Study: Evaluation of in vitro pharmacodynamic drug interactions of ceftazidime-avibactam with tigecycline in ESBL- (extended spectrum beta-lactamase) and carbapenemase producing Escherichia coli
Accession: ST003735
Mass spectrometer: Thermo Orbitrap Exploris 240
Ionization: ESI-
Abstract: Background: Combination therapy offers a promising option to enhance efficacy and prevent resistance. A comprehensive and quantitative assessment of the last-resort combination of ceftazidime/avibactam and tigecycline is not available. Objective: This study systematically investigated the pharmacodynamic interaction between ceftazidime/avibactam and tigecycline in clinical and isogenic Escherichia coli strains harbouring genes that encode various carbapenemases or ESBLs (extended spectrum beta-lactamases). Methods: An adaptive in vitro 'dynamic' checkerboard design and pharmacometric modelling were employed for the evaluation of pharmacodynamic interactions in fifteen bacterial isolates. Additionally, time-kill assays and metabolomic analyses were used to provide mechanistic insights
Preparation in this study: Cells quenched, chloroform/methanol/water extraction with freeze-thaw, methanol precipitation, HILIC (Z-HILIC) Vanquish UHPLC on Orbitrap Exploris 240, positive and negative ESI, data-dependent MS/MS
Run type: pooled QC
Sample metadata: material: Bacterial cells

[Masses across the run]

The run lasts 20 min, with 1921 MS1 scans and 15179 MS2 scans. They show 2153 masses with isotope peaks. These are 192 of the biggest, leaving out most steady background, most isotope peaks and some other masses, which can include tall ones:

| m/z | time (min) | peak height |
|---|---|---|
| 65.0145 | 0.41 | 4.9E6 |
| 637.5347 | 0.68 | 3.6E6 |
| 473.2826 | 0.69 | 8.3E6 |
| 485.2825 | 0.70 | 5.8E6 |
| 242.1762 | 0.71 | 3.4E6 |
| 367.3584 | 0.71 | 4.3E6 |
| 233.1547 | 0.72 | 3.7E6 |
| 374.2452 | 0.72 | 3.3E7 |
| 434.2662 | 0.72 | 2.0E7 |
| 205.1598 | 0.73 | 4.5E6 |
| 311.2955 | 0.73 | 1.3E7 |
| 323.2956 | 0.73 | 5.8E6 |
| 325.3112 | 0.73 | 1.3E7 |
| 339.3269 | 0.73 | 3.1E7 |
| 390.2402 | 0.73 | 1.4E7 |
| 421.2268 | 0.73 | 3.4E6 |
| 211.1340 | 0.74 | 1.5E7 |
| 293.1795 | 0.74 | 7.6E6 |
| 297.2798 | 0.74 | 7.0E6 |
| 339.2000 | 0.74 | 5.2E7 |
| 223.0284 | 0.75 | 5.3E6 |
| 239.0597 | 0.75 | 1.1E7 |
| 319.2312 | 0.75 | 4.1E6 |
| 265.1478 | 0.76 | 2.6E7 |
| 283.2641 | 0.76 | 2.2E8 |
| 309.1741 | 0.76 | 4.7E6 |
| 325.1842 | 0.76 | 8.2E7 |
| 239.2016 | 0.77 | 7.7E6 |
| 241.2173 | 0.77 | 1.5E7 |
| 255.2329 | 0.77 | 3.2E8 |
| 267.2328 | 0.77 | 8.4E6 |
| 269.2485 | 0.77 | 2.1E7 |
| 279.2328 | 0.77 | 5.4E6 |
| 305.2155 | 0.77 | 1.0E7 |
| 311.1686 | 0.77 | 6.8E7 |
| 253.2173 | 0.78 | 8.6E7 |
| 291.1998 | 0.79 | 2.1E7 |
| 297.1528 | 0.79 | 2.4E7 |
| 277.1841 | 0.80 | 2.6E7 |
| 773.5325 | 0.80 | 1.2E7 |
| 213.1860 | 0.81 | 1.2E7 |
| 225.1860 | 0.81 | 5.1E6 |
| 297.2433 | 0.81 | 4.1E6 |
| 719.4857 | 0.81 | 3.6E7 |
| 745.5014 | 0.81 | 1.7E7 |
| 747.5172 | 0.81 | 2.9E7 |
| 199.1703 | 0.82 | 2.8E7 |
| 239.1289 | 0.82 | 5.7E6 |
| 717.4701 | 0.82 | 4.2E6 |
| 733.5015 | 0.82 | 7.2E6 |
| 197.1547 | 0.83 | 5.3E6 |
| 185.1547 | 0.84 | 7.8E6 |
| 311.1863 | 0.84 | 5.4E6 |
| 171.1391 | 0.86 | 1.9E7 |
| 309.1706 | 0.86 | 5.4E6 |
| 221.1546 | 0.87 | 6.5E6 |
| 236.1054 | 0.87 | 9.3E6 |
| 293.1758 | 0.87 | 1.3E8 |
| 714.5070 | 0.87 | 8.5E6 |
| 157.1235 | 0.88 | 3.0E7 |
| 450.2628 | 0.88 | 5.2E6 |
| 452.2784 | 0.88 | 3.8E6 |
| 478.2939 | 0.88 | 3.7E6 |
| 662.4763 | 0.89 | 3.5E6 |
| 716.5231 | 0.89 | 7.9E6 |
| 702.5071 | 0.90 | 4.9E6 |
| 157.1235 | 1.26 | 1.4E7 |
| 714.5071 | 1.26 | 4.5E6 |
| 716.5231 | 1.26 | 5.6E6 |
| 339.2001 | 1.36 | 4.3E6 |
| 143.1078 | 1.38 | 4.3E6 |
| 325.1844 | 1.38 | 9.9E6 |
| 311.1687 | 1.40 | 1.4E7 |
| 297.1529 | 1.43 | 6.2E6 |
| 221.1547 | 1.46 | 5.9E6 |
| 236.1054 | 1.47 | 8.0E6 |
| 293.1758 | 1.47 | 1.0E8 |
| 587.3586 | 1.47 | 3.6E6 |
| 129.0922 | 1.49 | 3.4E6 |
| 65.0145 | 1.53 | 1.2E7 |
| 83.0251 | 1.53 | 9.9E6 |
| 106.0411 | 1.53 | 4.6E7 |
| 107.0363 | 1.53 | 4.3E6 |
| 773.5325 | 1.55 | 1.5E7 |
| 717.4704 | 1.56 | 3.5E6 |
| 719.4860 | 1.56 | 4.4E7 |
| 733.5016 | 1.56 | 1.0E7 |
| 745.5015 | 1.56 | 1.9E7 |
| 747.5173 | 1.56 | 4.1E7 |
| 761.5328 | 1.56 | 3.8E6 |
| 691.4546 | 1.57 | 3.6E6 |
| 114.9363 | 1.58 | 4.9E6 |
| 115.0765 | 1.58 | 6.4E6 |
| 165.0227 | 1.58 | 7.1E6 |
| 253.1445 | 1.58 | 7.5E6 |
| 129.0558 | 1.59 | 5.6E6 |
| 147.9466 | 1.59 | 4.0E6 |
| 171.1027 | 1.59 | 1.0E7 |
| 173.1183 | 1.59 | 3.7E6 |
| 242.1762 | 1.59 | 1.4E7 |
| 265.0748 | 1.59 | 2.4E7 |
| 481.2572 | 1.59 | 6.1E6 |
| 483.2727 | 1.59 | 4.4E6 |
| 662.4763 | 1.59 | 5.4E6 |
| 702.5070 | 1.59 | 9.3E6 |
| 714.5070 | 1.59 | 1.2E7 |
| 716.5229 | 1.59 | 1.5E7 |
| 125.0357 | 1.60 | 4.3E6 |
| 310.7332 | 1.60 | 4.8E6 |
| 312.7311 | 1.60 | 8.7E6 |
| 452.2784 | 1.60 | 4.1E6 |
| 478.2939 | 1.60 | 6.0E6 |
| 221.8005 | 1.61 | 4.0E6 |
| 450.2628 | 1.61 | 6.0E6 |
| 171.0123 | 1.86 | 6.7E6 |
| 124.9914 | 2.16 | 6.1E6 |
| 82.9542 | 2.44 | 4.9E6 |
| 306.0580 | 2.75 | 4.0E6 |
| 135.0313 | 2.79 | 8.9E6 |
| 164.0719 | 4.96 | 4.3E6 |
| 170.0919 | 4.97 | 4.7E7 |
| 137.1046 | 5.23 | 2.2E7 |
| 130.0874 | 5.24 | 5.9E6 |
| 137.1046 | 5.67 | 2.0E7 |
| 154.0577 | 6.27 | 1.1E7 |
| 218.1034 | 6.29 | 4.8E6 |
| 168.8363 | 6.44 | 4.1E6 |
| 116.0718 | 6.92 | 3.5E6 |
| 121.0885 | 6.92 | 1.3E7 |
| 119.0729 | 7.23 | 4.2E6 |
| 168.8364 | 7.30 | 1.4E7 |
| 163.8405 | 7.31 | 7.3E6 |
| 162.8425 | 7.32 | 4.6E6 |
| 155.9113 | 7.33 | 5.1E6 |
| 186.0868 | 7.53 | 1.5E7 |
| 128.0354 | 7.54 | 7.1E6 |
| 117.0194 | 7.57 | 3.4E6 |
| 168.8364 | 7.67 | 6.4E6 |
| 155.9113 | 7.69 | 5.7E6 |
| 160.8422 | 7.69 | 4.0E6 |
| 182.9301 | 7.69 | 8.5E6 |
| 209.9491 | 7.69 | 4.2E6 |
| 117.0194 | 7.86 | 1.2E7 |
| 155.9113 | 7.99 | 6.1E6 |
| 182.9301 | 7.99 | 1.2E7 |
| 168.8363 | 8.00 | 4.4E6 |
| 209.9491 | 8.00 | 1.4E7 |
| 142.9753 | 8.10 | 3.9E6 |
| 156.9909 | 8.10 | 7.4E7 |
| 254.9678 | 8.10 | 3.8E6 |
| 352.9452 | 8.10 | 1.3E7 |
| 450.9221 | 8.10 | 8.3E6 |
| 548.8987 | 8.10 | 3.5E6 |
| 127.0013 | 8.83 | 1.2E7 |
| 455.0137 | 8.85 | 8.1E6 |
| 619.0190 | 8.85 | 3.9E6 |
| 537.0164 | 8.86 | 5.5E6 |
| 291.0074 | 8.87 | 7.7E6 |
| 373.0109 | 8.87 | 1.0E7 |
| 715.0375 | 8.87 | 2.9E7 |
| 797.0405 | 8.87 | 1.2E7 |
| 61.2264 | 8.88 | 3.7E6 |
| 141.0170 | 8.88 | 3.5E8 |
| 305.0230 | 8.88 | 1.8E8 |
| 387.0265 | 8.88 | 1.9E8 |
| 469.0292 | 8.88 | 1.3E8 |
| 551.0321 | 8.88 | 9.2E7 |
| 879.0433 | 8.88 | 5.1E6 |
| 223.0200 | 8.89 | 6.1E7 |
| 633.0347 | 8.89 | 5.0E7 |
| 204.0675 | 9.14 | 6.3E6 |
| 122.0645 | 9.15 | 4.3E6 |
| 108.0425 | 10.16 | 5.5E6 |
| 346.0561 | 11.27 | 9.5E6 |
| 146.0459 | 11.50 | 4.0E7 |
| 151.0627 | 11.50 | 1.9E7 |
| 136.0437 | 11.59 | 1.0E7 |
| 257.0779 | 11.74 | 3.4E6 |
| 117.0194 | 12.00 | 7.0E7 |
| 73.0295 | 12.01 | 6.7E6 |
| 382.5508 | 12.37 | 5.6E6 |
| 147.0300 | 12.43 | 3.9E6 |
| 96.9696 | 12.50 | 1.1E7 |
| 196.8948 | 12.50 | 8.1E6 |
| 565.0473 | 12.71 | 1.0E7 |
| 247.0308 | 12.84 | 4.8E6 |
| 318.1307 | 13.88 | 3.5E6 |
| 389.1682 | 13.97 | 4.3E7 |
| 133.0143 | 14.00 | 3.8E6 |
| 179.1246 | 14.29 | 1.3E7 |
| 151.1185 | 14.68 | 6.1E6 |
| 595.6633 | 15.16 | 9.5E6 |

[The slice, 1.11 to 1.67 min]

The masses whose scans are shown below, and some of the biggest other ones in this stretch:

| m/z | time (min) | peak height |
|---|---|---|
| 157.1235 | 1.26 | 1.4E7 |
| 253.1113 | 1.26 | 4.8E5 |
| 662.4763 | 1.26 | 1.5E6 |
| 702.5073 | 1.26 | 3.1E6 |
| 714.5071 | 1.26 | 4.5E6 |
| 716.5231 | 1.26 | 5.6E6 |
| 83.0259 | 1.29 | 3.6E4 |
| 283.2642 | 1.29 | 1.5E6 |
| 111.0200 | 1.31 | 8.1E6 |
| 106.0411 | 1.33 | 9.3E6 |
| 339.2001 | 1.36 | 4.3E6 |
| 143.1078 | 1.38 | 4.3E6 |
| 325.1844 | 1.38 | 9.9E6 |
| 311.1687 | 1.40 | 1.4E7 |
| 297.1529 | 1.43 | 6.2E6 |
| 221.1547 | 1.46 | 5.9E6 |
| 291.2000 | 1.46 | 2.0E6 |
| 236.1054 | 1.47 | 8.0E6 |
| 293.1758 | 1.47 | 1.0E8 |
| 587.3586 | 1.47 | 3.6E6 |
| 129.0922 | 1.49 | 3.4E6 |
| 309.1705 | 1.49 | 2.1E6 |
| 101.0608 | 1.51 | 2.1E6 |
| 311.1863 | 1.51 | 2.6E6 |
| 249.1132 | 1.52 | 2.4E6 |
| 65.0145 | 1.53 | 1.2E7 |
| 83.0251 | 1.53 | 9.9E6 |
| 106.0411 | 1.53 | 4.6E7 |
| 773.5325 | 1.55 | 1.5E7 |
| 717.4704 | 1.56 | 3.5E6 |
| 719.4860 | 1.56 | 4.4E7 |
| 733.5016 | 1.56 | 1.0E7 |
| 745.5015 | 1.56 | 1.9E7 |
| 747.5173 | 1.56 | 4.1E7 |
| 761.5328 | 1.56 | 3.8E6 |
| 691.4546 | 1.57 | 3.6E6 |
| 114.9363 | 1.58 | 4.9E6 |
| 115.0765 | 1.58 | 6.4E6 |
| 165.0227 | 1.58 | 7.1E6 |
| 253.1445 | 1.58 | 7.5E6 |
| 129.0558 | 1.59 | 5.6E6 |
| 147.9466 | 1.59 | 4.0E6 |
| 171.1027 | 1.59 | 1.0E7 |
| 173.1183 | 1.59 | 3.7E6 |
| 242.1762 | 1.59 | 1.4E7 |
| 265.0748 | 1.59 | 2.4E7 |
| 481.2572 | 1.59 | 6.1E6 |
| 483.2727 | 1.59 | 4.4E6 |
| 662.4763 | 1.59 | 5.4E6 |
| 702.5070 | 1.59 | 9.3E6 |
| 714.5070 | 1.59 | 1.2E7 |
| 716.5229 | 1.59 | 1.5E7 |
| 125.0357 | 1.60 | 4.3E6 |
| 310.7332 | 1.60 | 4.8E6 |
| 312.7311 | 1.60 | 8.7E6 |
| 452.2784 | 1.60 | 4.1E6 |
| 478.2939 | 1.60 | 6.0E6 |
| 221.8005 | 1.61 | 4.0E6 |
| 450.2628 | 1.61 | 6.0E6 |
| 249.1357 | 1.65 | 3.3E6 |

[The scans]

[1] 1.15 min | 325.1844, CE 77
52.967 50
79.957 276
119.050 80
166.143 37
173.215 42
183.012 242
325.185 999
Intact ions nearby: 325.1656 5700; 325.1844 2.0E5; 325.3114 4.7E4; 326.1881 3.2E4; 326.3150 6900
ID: Ion C18H29O3S-, likely [M-H]- of C18H30O3S; structure open.
Peak assignments: 119.050: C8H7O-; 183.012: C8H7O3S-; 325.185: C18H29O3S- precursor
Chance of each structure for C18H30O3S [M-H]-: 4-dodecan-3-ylbenzenesulfonic acid, CCCCCCCCCC(CC)c1ccc(S(=O)(=O)O)cc1, p=14%; 2-dodecan-3-ylbenzenesulfonic acid, CCCCCCCCCC(CC)c1ccccc1S(=O)(=O)O, p=5%; 4-dodecan-2-ylbenzenesulfonic acid, CCCCCCCCCCC(C)c1ccc(S(=O)(=O)O)cc1, p=5%; other, p=76%

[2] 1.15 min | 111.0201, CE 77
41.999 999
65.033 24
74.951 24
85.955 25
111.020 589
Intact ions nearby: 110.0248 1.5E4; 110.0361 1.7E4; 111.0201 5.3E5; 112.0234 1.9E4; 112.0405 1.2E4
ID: Ion formula C4H3N2O2-; adduct and structure open.
Peak assignments: 41.999: CNO- (loss of C3H3NO); 111.020: C4H3N2O2- precursor

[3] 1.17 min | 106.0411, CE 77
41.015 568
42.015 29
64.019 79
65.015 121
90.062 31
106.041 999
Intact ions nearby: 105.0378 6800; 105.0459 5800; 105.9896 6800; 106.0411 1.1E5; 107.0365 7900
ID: Ion C5H4N3-, likely [M-H]- of C5H5N3; structure open.
Peak assignments: 64.019: C4H2N- (loss of CH2N2); 65.015: C3HN2- (loss of C2H3N); 106.041: C5H4N3- precursor
Chance of each structure for C5H5N3 [M-H]-: 5-ethynyl-1H-imidazol-2-amine, C#Cc1cnc(N)[nH]1, p=11%; CC(CC#N)=NC#N (in silico), p=4%; other, p=85%

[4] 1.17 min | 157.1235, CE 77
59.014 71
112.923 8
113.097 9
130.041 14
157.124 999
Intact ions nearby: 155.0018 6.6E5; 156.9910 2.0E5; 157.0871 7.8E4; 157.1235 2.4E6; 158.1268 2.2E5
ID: Ion C9H17O2-, likely [M-H]- of C9H18O2; structure open.
Peak assignments: 59.014: C2H3O2- (loss of C7H14); 113.097: C7H13O- (loss of C2H4O); 157.124: C9H17O2- precursor
Chance of each structure for C9H18O2 [M-H]-: 3,5,5-trimethyl-hexanoic acid, CC(CC(=O)O)CC(C)(C)C, p=33%; Heptyl acetate, CCCCCCCOC(C)=O, p=3%; other, p=64%

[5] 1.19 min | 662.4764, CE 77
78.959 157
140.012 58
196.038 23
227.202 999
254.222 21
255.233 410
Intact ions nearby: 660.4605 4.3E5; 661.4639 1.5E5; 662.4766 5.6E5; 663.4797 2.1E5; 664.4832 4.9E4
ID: Fragments are those of a phosphatidylethanolamine. Mass fits PE 14:0_16:0, C35H70NO8P, as [M-H]-.
Peak assignments: 78.959: O3P-; 140.012: C2H7NO4P-; 227.202: C14H27O2-; 255.233: C16H31O2-

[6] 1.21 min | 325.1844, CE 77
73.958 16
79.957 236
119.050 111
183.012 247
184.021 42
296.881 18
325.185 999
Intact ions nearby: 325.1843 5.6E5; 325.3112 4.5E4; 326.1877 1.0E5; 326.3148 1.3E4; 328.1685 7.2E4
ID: Ion C18H29O3S-, likely [M-H]- of C18H30O3S; structure open.
Peak assignments: 119.050: C8H7O-; 183.012: C8H7O3S-; 184.021: C8H8O3S-•; 325.185: C18H29O3S- precursor
Chance of each structure for C18H30O3S [M-H]-: 4-dodecan-3-ylbenzenesulfonic acid, CCCCCCCCCC(CC)c1ccc(S(=O)(=O)O)cc1, p=14%; 2-dodecan-3-ylbenzenesulfonic acid, CCCCCCCCCC(CC)c1ccccc1S(=O)(=O)O, p=5%; 4-dodecan-2-ylbenzenesulfonic acid, CCCCCCCCCCC(C)c1ccc(S(=O)(=O)O)cc1, p=5%; other, p=76%

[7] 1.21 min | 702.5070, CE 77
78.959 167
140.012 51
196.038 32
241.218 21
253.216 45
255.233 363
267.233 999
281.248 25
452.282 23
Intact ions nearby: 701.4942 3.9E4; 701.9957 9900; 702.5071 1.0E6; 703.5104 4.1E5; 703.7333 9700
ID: Fragments are those of a phosphatidylethanolamine. Mass fits PE 16:0_17:1, C38H74NO8P, as [M-H]-.
Peak assignments: 78.959: O3P-; 140.012: C2H7NO4P-; 253.216: C16H29O2-; 255.233: C16H31O2-; 267.233: C17H31O2-

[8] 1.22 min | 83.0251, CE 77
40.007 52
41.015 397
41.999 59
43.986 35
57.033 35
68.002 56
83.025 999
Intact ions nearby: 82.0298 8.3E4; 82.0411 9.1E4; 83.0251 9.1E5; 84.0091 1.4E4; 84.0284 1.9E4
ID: Ion C3H3N2O-, likely [M-H]- of C3H4N2O; structure open.
Peak assignments: 41.999: CNO- (loss of C2H3N); 68.002: C2N2O-•; 83.025: C3H3N2O- precursor
Chance of each structure for C3H4N2O [M-H]-: N-cyanoacetamide, CC(=O)NC#N, p=43%; other, p=57%

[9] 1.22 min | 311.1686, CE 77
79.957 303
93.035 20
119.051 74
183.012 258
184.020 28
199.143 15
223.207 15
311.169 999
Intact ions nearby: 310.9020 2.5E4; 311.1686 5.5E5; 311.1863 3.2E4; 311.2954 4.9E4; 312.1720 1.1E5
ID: Ion C17H27O3S-, likely [M-H]- of C17H28O3S; structure open.
Peak assignments: 93.035: C6H5O-; 119.051: C8H7O-; 183.012: C8H7O3S-; 223.207: C15H27O- (loss of C2O2S); 311.169: C17H27O3S- precursor
Chance of each structure for C17H28O3S [M-H]-: 4-undecan-3-ylbenzenesulfonic acid, CCCCCCCCC(CC)c1ccc(S(=O)(=O)O)cc1, p=14%; 4-undecan-2-ylbenzenesulfonic acid, CCCCCCCCCC(C)c1ccc(S(=O)(=O)O)cc1, p=8%; other, p=78%

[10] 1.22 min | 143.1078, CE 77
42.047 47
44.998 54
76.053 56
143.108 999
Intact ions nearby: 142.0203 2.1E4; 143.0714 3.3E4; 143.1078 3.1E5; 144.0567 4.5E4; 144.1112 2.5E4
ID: Ion formula C8H15O2-; adduct and structure open.
Peak assignments: 44.998: CHO2- (loss of C7H14); 143.108: C8H15O2- precursor

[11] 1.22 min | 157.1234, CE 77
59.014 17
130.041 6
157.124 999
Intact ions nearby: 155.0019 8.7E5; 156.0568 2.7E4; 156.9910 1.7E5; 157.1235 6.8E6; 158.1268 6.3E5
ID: Ion C9H17O2-, likely [M-H]- of C9H18O2; structure open.
Peak assignments: 59.014: C2H3O2- (loss of C7H14); 157.124: C9H17O2- precursor
Chance of each structure for C9H18O2 [M-H]-: 3,5,5-trimethyl-hexanoic acid, CC(CC(=O)O)CC(C)(C)C, p=10%; other, p=90%

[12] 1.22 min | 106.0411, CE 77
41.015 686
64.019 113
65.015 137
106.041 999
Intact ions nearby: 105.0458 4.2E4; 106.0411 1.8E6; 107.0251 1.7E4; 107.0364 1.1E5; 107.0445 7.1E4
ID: Ion C5H4N3-, likely [M-H]- of C5H5N3; structure open.
Peak assignments: 64.019: C4H2N- (loss of CH2N2); 65.015: C3HN2- (loss of C2H3N); 106.041: C5H4N3- precursor
Chance of each structure for C5H5N3 [M-H]-: 5-ethynyl-1H-imidazol-2-amine, C#Cc1cnc(N)[nH]1, p=11%; CC(CC#N)=NC#N (in silico), p=4%; other, p=85%

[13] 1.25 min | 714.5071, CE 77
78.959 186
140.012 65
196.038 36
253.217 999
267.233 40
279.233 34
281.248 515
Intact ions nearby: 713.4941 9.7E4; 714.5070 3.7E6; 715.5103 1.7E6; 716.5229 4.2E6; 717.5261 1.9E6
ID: Lipid: PE 16:1_18:1 (C39H74NO8P, [M-H]-). Chain lengths come from the fragments; sn-positions and double-bond positions are open.
Peak assignments: 78.959: O3P-; 140.012: C2H7NO4P-; 253.217: C16H29O2-; 281.248: C18H33O2-

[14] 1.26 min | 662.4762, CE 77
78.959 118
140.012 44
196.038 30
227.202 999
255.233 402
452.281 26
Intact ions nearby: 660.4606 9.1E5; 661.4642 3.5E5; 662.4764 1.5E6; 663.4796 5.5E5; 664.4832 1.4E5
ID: [M-H]- of PE 14:0_16:0, C35H70NO8P (rule-based lipid annotation). The spectrum gives chain length, not branching or attachment site.
Peak assignments: 78.959: O3P-; 140.012: C2H7NO4P-; 227.202: C14H27O2-; 255.233: C16H31O2-

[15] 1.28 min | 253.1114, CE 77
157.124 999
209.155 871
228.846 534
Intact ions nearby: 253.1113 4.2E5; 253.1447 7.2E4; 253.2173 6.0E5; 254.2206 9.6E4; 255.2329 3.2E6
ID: Best ion formula, uncertain: C10H21O5S-. The spectrum may be mixed.

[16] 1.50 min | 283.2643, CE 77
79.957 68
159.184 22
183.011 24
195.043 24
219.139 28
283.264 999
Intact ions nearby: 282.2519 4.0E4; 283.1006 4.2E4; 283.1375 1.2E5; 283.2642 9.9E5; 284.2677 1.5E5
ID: Ion formula C18H35O2-; adduct and structure open.

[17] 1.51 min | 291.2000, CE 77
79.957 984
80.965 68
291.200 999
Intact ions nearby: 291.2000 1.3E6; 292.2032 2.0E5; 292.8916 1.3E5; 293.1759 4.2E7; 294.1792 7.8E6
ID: Ion C15H31O3S-, likely [M-H]- of C15H32O3S; structure open. Likely class: Organic sulfonic acids and derivatives.
Peak assignments: 80.965: HO3S-; 291.200: C15H31O3S- precursor

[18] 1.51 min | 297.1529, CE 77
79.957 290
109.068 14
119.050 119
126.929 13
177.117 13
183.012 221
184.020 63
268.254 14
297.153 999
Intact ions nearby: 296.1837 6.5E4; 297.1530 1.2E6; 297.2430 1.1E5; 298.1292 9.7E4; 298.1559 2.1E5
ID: [M-H]- of C16H26O3S; a weak lead is 4-decan-3-ylbenzenesulfonic acid, CCCCCCCC(CC)c1ccc(S(=O)(=O)O)cc1 or something close to it.
Peak assignments: 119.050: C8H7O-; 183.012: C8H7O3S-; 184.020: C8H8O3S-•; 297.153: C16H25O3S- precursor
Chance of each structure for C16H26O3S [M-H]-: 4-decan-3-ylbenzenesulfonic acid, CCCCCCCC(CC)c1ccc(S(=O)(=O)O)cc1, p=26%; 4-decan-5-ylbenzenesulfonic acid, CCCCCC(CCCC)c1ccc(S(=O)(=O)O)cc1, p=13%; C10-LAS, CCCCCCC(CCC)c1ccc(S(=O)(=O)O)cc1, p=10%; 4-decan-2-ylbenzenesulfonic acid, CCCCCCCCC(C)c1ccc(S(=O)(=O)O)cc1, p=9%; other, p=42%

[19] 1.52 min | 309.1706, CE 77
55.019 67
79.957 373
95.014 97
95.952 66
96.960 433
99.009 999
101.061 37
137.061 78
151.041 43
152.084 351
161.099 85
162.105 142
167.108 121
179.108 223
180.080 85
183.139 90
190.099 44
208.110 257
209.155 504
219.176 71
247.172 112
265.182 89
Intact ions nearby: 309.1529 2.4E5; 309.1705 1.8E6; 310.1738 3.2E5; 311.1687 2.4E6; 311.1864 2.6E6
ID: Ion C17H25O5-, likely [M-H]- of C17H26O5; structure open.
Peak assignments: 55.019: C3H3O-; 95.014: C5H3O2-; 99.009: C4H3O3-; 137.061: C8H9O2-; 152.084: C9H12O2-•; 162.105: C11H14O-•; 167.108: C10H15O2-; 179.108: C11H15O2-; 183.139: C11H19O2-; 208.110: C12H16O3-•; 209.155: C13H21O2-; 219.176: C15H23O- (loss of C2H2O4)

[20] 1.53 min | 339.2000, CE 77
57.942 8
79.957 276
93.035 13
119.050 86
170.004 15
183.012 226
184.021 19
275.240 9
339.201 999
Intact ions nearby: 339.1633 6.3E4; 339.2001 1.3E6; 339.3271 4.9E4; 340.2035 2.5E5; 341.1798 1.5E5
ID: Probably not a sample metabolite as such: calcium adduct ion, CaC13H35N2O3S-.

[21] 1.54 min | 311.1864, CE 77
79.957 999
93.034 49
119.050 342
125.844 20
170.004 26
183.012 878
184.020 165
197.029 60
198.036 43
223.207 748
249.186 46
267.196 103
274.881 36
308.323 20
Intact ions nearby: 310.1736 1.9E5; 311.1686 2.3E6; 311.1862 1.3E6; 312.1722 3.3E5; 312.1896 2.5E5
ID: Ion C17H27O5-, likely [M-H]- of C17H28O5; structure open. The spectrum may be mixed.

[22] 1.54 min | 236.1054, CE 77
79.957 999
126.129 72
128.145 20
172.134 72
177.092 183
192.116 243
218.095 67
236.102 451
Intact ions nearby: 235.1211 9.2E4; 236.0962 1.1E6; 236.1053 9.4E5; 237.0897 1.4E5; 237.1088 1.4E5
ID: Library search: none. Formula: undetermined. The spectrum may be mixed.

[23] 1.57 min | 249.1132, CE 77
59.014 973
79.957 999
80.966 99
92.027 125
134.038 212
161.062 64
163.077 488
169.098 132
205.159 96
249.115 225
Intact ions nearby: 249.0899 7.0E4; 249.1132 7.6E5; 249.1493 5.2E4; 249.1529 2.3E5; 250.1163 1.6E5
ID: Ion C14H17O4-, likely [M-H]- of C14H18O4; structure open.
Peak assignments: 59.014: C2H3O2-; 92.027: C6H4O-•; 134.038: C8H6O2-•; 161.062: C10H9O2- (loss of C4H8O2); 163.077: C10H11O2- (loss of C4H6O2); 249.115: C14H17O4- precursor

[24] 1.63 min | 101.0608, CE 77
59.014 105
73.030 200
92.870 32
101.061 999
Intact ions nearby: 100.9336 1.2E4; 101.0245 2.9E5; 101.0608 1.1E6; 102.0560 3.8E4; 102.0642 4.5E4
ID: Ion C5H9O2-, likely [M-H]- of C5H10O2; structure open.
Peak assignments: 59.014: C2H3O2- (loss of C3H6); 73.030: C3H5O2- (loss of C2H4); 101.061: C5H9O2- precursor
Chance of each structure for C5H10O2 [M-H]-: 2-methylcyclobutane-1,1-diol, CC1CCC1(O)O, p=43%; Ethyl propionate, CCOC(=O)CC, p=10%; Butyl formate, CCCCOC=O, p=4%; other, p=43%

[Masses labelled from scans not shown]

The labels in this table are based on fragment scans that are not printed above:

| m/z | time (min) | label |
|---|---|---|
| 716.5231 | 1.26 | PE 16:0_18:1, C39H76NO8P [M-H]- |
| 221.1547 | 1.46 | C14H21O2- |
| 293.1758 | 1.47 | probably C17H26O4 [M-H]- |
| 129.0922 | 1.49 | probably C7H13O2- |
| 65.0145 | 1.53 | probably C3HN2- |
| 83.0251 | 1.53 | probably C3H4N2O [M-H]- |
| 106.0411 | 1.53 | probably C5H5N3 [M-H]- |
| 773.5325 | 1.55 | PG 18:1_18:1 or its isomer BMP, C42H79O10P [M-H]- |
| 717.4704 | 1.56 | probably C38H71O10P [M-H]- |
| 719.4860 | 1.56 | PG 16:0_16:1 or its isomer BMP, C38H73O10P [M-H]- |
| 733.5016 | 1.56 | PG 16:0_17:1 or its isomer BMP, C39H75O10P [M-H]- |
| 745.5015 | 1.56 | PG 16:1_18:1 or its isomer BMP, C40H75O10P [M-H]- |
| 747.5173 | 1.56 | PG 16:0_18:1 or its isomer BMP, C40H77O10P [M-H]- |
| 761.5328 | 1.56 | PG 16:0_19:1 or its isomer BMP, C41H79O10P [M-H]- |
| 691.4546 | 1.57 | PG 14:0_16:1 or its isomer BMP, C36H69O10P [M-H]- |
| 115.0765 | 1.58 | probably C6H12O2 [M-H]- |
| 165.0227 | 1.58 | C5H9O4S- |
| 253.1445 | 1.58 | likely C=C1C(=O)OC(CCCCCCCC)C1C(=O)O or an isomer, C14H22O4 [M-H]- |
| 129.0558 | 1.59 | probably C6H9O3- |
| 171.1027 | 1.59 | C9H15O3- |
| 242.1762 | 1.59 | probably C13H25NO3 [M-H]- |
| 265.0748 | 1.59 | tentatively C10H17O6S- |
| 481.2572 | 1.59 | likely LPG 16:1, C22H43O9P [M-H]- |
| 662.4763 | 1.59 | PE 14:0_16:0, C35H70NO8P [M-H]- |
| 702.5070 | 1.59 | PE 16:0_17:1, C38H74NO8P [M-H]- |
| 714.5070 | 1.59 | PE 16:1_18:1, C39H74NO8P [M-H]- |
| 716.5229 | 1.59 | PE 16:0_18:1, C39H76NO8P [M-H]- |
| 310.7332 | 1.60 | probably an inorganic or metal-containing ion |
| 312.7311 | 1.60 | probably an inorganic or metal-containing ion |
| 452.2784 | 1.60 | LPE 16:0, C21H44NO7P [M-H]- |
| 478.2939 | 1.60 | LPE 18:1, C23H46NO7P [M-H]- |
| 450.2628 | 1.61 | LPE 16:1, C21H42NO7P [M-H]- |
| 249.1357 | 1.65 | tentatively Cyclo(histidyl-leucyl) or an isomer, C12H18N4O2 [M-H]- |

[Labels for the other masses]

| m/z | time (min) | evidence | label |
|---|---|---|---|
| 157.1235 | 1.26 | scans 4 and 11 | probably C9H18O2 [M-H]- |
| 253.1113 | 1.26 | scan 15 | tentatively C10H21O5S- (the spectrum may be mixed) |
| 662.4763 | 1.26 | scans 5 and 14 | PE 14:0_16:0, C35H70NO8P [M-H]- |
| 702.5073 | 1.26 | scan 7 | PE 16:0_17:1, C38H74NO8P [M-H]- |
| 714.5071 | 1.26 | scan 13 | PE 16:1_18:1, C39H74NO8P [M-H]- |
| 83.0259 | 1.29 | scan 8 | probably C3H4N2O [M-H]- |
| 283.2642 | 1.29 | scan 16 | probably C18H35O2- |
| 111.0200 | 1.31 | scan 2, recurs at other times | C4H3N2O2- (perhaps background, or a peak's tail) |
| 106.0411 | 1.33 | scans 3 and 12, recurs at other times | probably C5H5N3 [M-H]- (perhaps background, or a peak's tail) |
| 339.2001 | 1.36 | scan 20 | probably a calcium adduct ion |
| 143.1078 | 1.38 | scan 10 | C8H15O2- |
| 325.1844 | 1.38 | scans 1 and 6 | probably C18H30O3S [M-H]- |
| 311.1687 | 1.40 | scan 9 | probably C17H28O3S [M-H]- |
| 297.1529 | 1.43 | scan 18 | tentatively 4-decan-3-ylbenzenesulfonic acid or an isomer, C16H26O3S [M-H]-, usually a lab contaminant |
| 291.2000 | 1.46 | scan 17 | probably C15H32O3S [M-H]- |
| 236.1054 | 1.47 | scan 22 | unlabelled |
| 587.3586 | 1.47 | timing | probably [2M-H]- of the molecule that gives 293.1758 (C17H26O4) |
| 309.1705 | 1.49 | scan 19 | probably C17H26O5 [M-H]- |
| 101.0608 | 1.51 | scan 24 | probably C5H10O2 [M-H]- |
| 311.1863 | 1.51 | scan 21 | probably C17H28O5 [M-H]- (the spectrum may be mixed) |
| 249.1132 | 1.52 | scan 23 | probably C14H18O4 [M-H]- |
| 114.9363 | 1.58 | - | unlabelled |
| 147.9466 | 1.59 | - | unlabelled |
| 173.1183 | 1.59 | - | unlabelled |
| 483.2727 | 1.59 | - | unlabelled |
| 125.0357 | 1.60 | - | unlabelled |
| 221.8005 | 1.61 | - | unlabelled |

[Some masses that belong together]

- At 1.47 min, 2 masses probably come from one molecule, C17H26O4: 293.1758 [M-H]- and 587.3586 [2M-H]-.